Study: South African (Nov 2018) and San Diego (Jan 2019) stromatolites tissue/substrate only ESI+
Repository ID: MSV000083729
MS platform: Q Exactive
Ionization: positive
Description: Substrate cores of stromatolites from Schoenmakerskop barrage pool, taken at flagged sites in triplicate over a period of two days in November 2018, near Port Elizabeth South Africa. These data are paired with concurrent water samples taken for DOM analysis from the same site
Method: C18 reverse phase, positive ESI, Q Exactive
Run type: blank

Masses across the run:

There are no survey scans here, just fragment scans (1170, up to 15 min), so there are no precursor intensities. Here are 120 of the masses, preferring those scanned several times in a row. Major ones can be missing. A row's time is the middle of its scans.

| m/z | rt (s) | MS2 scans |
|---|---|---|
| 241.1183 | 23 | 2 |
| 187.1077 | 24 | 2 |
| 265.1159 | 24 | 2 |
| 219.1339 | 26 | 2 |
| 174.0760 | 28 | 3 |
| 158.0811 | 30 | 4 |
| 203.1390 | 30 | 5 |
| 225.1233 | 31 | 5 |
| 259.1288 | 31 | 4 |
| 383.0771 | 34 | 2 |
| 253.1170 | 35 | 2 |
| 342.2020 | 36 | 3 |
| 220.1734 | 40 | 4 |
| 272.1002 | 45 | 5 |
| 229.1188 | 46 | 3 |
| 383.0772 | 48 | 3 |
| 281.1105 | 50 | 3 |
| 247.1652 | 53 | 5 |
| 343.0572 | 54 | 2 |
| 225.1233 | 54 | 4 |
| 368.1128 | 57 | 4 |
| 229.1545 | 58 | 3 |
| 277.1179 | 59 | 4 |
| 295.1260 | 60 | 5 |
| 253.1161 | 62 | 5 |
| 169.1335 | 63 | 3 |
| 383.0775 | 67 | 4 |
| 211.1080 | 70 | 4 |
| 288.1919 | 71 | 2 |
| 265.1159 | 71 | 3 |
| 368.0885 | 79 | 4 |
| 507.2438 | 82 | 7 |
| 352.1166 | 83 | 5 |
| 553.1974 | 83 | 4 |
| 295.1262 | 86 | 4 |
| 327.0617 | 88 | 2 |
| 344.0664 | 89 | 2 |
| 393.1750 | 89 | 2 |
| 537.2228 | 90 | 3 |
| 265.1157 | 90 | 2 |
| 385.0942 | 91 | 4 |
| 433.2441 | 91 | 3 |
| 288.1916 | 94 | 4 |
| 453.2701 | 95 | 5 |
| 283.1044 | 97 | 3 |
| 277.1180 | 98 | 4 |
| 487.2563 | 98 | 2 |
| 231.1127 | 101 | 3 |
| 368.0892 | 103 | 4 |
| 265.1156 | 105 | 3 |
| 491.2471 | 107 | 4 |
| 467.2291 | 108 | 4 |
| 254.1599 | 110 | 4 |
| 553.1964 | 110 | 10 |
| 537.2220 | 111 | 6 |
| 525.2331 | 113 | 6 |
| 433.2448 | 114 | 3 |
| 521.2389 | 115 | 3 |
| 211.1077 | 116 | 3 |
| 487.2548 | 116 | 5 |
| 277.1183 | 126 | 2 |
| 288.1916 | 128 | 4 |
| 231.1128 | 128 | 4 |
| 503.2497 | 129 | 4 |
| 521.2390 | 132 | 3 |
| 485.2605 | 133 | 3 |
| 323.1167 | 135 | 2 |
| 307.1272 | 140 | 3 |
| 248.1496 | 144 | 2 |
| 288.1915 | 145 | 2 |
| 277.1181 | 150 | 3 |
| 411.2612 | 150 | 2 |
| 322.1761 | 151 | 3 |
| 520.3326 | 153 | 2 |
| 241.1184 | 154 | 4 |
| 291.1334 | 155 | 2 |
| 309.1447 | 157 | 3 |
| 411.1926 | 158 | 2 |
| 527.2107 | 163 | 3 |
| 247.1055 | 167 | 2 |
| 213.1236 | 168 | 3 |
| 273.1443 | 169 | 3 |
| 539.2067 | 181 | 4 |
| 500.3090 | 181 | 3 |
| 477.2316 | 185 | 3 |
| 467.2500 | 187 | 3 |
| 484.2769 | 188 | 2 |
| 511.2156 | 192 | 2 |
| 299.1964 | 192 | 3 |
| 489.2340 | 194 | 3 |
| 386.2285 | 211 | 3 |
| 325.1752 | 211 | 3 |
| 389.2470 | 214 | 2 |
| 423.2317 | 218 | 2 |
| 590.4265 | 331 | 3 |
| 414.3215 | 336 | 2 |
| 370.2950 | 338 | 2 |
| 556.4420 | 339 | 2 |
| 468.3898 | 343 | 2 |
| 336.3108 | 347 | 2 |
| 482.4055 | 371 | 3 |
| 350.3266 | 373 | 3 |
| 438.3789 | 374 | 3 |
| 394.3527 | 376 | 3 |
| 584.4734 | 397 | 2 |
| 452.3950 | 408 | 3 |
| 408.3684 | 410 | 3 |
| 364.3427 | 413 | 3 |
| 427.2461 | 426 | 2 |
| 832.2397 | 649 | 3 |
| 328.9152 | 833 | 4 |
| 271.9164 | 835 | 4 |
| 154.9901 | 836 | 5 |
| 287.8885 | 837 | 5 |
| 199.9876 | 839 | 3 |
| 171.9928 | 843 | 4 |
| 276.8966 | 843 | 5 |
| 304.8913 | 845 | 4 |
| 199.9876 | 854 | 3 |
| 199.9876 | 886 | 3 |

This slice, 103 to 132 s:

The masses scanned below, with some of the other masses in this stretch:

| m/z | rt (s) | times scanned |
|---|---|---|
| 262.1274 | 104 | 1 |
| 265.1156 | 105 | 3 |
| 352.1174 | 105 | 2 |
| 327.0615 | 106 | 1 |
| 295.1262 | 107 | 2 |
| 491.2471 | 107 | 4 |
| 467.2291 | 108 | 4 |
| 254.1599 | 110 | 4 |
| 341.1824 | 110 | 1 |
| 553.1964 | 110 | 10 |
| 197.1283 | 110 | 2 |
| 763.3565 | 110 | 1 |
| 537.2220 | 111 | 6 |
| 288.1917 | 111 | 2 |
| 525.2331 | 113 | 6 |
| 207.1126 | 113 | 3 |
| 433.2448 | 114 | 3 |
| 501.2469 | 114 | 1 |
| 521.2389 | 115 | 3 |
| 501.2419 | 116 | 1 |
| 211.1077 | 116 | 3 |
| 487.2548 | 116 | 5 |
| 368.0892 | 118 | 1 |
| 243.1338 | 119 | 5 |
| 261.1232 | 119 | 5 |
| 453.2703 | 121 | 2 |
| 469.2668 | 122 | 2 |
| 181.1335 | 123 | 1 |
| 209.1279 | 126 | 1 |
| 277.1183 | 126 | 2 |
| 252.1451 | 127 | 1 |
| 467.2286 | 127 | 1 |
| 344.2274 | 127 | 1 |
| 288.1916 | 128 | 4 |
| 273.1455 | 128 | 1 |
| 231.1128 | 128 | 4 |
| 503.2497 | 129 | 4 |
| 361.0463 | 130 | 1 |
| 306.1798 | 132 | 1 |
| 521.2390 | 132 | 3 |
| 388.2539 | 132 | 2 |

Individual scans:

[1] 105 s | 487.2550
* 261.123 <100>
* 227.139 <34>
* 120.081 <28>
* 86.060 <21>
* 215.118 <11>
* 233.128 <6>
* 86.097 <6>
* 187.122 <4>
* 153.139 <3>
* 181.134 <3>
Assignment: The ion is C25H35N4O6+. (p = 0.94). Class: Carboxylic acids and derivatives.
Annotated peaks: 86.060: C4H8NO+; 86.097: C5H12N+; 120.081: C8H10N+; 215.118: C13H15N2O+; 227.139: C11H19N2O3+; 233.128: C13H17N2O2+; 261.123: C14H17N2O3+

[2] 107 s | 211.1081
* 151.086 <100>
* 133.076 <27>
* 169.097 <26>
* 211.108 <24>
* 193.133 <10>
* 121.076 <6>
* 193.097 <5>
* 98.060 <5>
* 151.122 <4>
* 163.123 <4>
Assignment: Likely formula C10H14N2O3 ([M+H]+, ion C10H15N2O3+). (p = 0.94).
Annotated peaks: 98.060: C5H8NO+; 121.076: C7H9N2+ loss of C3H6O3; 133.076: C8H9N2+ loss of C2H6O3; 151.086: C8H11N2O+ loss of C2H4O2; 169.097: C8H13N2O2+ loss of C2H2O; 193.097: C10H13N2O2+ loss of H2O; 211.108: C10H15N2O3+ (precursor)

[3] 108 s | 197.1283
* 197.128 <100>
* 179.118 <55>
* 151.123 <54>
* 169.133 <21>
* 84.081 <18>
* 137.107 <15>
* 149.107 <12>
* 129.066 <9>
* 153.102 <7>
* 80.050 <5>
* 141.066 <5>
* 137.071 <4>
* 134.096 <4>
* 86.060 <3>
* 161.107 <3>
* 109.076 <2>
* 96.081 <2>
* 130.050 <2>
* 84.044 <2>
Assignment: The ion is C10H17N2O2+. (p = 0.97).
Annotated peaks: 80.050: C5H6N+; 84.081: C5H10N+; 86.060: C4H8NO+; 129.066: C5H9N2O2+ loss of C5H8; 134.096: C9H12N+ loss of CH5NO2; 137.071: C7H9N2O+ loss of C3H8O; 137.107: C8H13N2+ loss of C2H4O2; 141.066: C6H9N2O2+ loss of C4H8; 149.107: C9H13N2+ loss of CH4O2; 151.123: C9H15N2+ loss of CH2O2; 153.102: C8H13N2O+ loss of C2H4O; 161.107: C10H13N2+ loss of 2 H2O; 169.133: C9H17N2O+ loss of CO; 179.118: C10H15N2O+ loss of H2O; 197.128: C10H17N2O2+ (precursor)

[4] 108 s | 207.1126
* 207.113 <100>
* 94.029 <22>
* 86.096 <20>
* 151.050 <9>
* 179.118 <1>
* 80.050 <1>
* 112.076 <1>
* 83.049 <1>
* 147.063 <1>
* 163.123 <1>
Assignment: The ion is C11H15N2O2+. (p = 1.00). Class: Carboxylic acids and derivatives.
Annotated peaks: 80.050: C5H6N+; 86.096: C5H12N+; 94.029: C5H4NO+; 112.076: C6H10NO+ loss of C5H5NO; 151.050: C7H7N2O2+ loss of C4H8; 179.118: C10H15N2O+ loss of CO; 207.113: C11H15N2O2+ (precursor)

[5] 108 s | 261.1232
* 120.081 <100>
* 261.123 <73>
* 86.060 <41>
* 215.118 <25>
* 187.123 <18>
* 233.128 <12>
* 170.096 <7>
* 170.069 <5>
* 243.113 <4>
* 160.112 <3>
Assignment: Formula C14H16N2O3, ion [M+H]+. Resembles cyclo(-L-Phe-D-6-Hyp) (O=C1C(Cc2ccccc2)NC(=O)C2(O)CCCN12) but not peak for peak; possibly an isomer. Belongs to Organic acids and derivatives / Carboxylic acids and derivatives.
Annotated peaks: 86.060: C4H8NO+; 120.081: C8H10N+; 160.112: C11H14N+; 170.096: C12H12N+ loss of C2H5NO3; 187.123: C12H15N2+ loss of C2H2O3; 215.118: C13H15N2O+ loss of CH2O2; 261.123: C14H17N2O3+ (precursor)

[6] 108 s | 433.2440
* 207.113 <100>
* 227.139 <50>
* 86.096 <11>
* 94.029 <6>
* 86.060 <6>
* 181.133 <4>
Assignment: Likely formula C22H32N4O5 ([M+H]+, ion C22H33N4O5+). (p = 0.73). Class: Carboxylic acids and derivatives.
Annotated peaks: 86.060: C4H8NO+; 86.096: C5H12N+; 94.029: C5H4NO+; 181.133: C10H17N2O+; 207.113: C11H15N2O2+; 227.139: C11H19N2O3+

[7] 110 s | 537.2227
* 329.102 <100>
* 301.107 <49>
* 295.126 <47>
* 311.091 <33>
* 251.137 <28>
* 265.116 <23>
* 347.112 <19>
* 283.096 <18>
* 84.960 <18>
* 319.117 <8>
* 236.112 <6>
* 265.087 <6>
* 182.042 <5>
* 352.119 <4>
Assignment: Formula candidates: C29H33N2O8+, score 0.32. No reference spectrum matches.

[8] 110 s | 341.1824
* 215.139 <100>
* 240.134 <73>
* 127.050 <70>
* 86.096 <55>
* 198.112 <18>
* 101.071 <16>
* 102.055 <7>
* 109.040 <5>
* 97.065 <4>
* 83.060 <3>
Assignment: Formula candidates: C15H25N4O5+, score 0.58. If right, neutral C15H24N4O5, [M+H]+. Assuming C15H25N4O5+: assigned ions: 240.134 C11H18N3O3+, 215.139 C10H19N2O3+, 198.112 C10H16NO3+, 127.050 C5H7N2O2+, 109.040 C5H5N2O+, 102.055 C4H8NO2+, 101.071 C4H9N2O+, 86.096 C5H12N+. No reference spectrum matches.

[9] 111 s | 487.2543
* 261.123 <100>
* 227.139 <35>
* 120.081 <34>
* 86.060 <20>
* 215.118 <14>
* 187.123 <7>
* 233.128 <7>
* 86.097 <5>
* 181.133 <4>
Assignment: The ion is C25H35N4O6+. (p = 0.94). Class: Carboxylic acids and derivatives.
Annotated peaks: 86.060: C4H8NO+; 86.097: C5H12N+; 120.081: C8H10N+; 181.133: C10H17N2O+; 187.123: C12H15N2+; 215.118: C13H15N2O+; 227.139: C11H19N2O3+; 233.128: C13H17N2O2+; 261.123: C14H17N2O3+

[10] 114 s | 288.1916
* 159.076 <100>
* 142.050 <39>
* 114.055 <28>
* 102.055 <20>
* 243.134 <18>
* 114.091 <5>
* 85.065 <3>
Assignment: Best ion formula, uncertain: C13H26N3O4+. (p = 0.63).
Annotated peaks: 102.055: C4H8NO2+; 114.055: C5H8NO2+; 114.091: C6H12NO+; 142.050: C6H8NO3+; 159.076: C6H11N2O3+; 243.134: C11H19N2O4+ loss of C2H7N

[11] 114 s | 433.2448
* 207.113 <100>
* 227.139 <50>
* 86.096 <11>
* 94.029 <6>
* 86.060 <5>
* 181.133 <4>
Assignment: Likely formula C22H32N4O5 ([M+H]+, ion C22H33N4O5+). (p = 0.73). Class: Carboxylic acids and derivatives.
Annotated peaks: 86.060: C4H8NO+; 86.096: C5H12N+; 94.029: C5H4NO+; 181.133: C10H17N2O+; 207.113: C11H15N2O2+; 227.139: C11H19N2O3+

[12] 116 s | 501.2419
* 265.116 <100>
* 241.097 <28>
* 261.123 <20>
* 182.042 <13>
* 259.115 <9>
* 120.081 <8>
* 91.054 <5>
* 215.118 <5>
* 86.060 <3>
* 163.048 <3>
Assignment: Low-mass fragments fit 120.081 C8H10N+, 91.054 C7H7+. Formula candidates: C21H38N2NaO10+, score 0.08. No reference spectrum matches.

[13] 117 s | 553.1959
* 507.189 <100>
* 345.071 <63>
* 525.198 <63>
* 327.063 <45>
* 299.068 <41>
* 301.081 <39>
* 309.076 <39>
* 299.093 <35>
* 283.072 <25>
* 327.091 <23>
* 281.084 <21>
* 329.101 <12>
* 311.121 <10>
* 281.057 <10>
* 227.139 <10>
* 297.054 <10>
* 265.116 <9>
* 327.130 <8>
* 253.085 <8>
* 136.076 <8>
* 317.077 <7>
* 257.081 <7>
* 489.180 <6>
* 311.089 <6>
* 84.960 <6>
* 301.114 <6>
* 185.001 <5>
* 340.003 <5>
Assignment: Mass differences fit CH2O2 to 507.189. Low-mass fragments fit 136.076 C8H10NO+. Formula: undetermined. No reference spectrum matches.

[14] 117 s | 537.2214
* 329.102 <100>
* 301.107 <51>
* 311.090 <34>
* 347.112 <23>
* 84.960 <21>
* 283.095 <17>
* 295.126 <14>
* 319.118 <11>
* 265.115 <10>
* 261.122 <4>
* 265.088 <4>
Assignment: Formula candidates: C22H38N2O11P+, score 0.19. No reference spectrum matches.

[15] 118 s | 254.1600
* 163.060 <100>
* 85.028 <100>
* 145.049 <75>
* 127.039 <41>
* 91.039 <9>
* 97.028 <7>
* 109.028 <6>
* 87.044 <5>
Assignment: Likely formula C10H20O6 ([M+NH4]+, ion C10H24NO6+). Much of the strong signal is not assigned to this ion.

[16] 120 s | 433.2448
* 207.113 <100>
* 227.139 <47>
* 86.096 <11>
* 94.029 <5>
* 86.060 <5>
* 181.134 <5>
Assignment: Likely formula C22H32N4O5 ([M+H]+, ion C22H33N4O5+). (p = 0.73). Class: Carboxylic acids and derivatives.
Annotated peaks: 86.060: C4H8NO+; 86.096: C5H12N+; 94.029: C5H4NO+; 181.134: C10H17N2O+; 207.113: C11H15N2O2+; 227.139: C11H19N2O3+

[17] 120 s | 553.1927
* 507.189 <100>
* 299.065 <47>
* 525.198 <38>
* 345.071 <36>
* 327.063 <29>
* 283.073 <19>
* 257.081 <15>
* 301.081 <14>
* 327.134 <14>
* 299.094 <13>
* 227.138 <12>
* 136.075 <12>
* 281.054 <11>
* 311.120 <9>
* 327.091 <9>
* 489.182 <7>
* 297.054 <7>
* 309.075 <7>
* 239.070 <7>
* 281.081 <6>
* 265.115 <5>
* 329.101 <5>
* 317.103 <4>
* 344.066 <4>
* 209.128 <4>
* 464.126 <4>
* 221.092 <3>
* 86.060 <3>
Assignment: Mass differences fit CO to 525.198. Formula candidates: C27H29N4O9+, score 0.41. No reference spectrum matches.

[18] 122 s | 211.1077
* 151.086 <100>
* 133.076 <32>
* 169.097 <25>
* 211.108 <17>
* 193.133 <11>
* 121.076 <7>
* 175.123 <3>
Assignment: Likely formula C10H14N2O3 ([M+H]+, ion C10H15N2O3+). (p = 0.95).
Annotated peaks: 121.076: C7H9N2+ loss of C3H6O3; 133.076: C8H9N2+ loss of C2H6O3; 151.086: C8H11N2O+ loss of C2H4O2; 169.097: C8H13N2O2+ loss of C2H2O; 211.108: C10H15N2O3+ (precursor)

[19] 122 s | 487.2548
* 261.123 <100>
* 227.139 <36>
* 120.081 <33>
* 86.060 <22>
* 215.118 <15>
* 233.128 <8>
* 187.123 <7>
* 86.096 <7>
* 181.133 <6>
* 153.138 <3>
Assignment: The ion is C25H35N4O6+. (p = 0.94). Class: Carboxylic acids and derivatives.
Annotated peaks: 86.060: C4H8NO+; 86.096: C5H12N+; 120.081: C8H10N+; 181.133: C10H17N2O+; 187.123: C12H15N2+; 215.118: C13H15N2O+; 227.139: C11H19N2O3+; 233.128: C13H17N2O2+; 261.123: C14H17N2O3+

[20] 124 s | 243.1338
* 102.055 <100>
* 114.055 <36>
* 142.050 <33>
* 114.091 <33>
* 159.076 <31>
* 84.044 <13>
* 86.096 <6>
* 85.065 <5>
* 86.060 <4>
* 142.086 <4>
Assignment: Likely formula C11H18N2O4 ([M+H]+, ion C11H19N2O4+). (p = 0.80). Class: Carboxylic acids and derivatives.
Annotated peaks: 84.044: C4H6NO+; 85.065: C5H9O+; 86.096: C5H12N+; 102.055: C4H8NO2+; 114.055: C5H8NO2+; 114.091: C6H12NO+; 142.050: C6H8NO3+; 159.076: C6H11N2O3+ loss of C5H8O

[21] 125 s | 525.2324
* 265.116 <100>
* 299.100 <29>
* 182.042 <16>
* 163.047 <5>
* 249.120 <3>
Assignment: Best ion formula, uncertain: C25H34N4NaO7+. Another ion of the same compound would help confirm this. (p = 0.90).
Annotated peaks: 163.047: C6H8N2NaO2+; 182.042: C6H9NNaO4+; 265.116: C11H18N2NaO4+

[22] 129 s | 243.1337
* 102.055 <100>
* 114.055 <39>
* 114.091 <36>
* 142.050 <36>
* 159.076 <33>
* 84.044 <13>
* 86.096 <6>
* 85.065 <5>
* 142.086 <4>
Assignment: The ion is C11H19N2O4+. (p = 1.00). Class: Carboxylic acids and derivatives.
Annotated peaks: 84.044: C4H6NO+; 85.065: C5H9O+; 86.096: C5H12N+; 102.055: C4H8NO2+; 114.055: C5H8NO2+; 114.091: C6H12NO+; 142.050: C6H8NO3+; 159.076: C6H11N2O3+ loss of C5H8O

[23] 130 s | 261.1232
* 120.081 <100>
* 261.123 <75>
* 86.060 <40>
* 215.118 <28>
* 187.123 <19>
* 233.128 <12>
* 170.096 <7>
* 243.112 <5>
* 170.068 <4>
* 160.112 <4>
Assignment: Formula C14H16N2O3, ion [M+H]+. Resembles cyclo(-L-Phe-D-6-Hyp) (O=C1C(Cc2ccccc2)NC(=O)C2(O)CCCN12) but not peak for peak; possibly an isomer. Class: Organic acids and derivatives > Carboxylic acids and derivatives.
Annotated peaks: 86.060: C4H8NO+; 120.081: C8H10N+; 160.112: C11H14N+; 170.096: C12H12N+ loss of C2H5NO3; 187.123: C12H15N2+ loss of C2H2O3; 215.118: C13H15N2O+ loss of CH2O2; 261.123: C14H17N2O3+ (precursor)

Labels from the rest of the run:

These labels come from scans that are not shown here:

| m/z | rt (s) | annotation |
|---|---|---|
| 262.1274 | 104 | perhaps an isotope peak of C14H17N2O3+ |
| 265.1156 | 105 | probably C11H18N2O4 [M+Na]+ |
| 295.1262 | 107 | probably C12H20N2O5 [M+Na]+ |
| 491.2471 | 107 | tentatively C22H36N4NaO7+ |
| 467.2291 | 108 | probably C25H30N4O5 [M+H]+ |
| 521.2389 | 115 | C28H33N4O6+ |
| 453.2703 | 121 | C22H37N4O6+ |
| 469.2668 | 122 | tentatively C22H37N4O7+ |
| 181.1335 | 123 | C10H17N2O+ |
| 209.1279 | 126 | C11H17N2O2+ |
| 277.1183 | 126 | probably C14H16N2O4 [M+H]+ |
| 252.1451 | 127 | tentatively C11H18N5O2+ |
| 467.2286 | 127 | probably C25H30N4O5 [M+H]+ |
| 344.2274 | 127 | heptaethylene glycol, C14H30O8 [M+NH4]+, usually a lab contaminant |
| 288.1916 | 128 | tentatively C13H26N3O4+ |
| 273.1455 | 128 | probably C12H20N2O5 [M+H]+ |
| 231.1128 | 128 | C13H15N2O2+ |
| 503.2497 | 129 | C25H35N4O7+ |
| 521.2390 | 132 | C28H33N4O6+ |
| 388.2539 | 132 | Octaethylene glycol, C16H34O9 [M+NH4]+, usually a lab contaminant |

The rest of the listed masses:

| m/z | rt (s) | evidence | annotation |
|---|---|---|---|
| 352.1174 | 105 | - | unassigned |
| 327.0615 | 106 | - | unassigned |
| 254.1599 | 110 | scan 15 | probably C10H20O6 [M+NH4]+ (the spectrum may be mixed) |
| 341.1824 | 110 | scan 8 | unassigned |
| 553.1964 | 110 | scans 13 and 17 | unassigned |
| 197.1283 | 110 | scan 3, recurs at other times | C10H17N2O2+ (perhaps background, or a peak's tail) |
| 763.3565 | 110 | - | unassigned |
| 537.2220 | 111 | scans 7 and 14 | unassigned |
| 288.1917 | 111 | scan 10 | tentatively C13H26N3O4+ |
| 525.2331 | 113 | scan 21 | tentatively C25H34N4NaO7+ |
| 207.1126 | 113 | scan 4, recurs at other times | C11H15N2O2+ (perhaps background, or a peak's tail) |
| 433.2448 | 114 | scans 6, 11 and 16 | probably C22H32N4O5 [M+H]+ |
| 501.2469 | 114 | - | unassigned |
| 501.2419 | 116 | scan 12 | unassigned |
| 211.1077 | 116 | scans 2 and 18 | probably C10H14N2O3 [M+H]+ |
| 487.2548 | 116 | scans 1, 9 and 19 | C25H35N4O6+ |
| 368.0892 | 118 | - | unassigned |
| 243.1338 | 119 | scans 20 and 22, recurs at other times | probably C11H18N2O4 [M+H]+ (perhaps background, or a peak's tail) |
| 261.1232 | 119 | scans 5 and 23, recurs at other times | tentatively cyclo(-L-Phe-D-6-Hyp) or an isomer, C14H16N2O3 [M+H]+ (perhaps background, or a peak's tail) |
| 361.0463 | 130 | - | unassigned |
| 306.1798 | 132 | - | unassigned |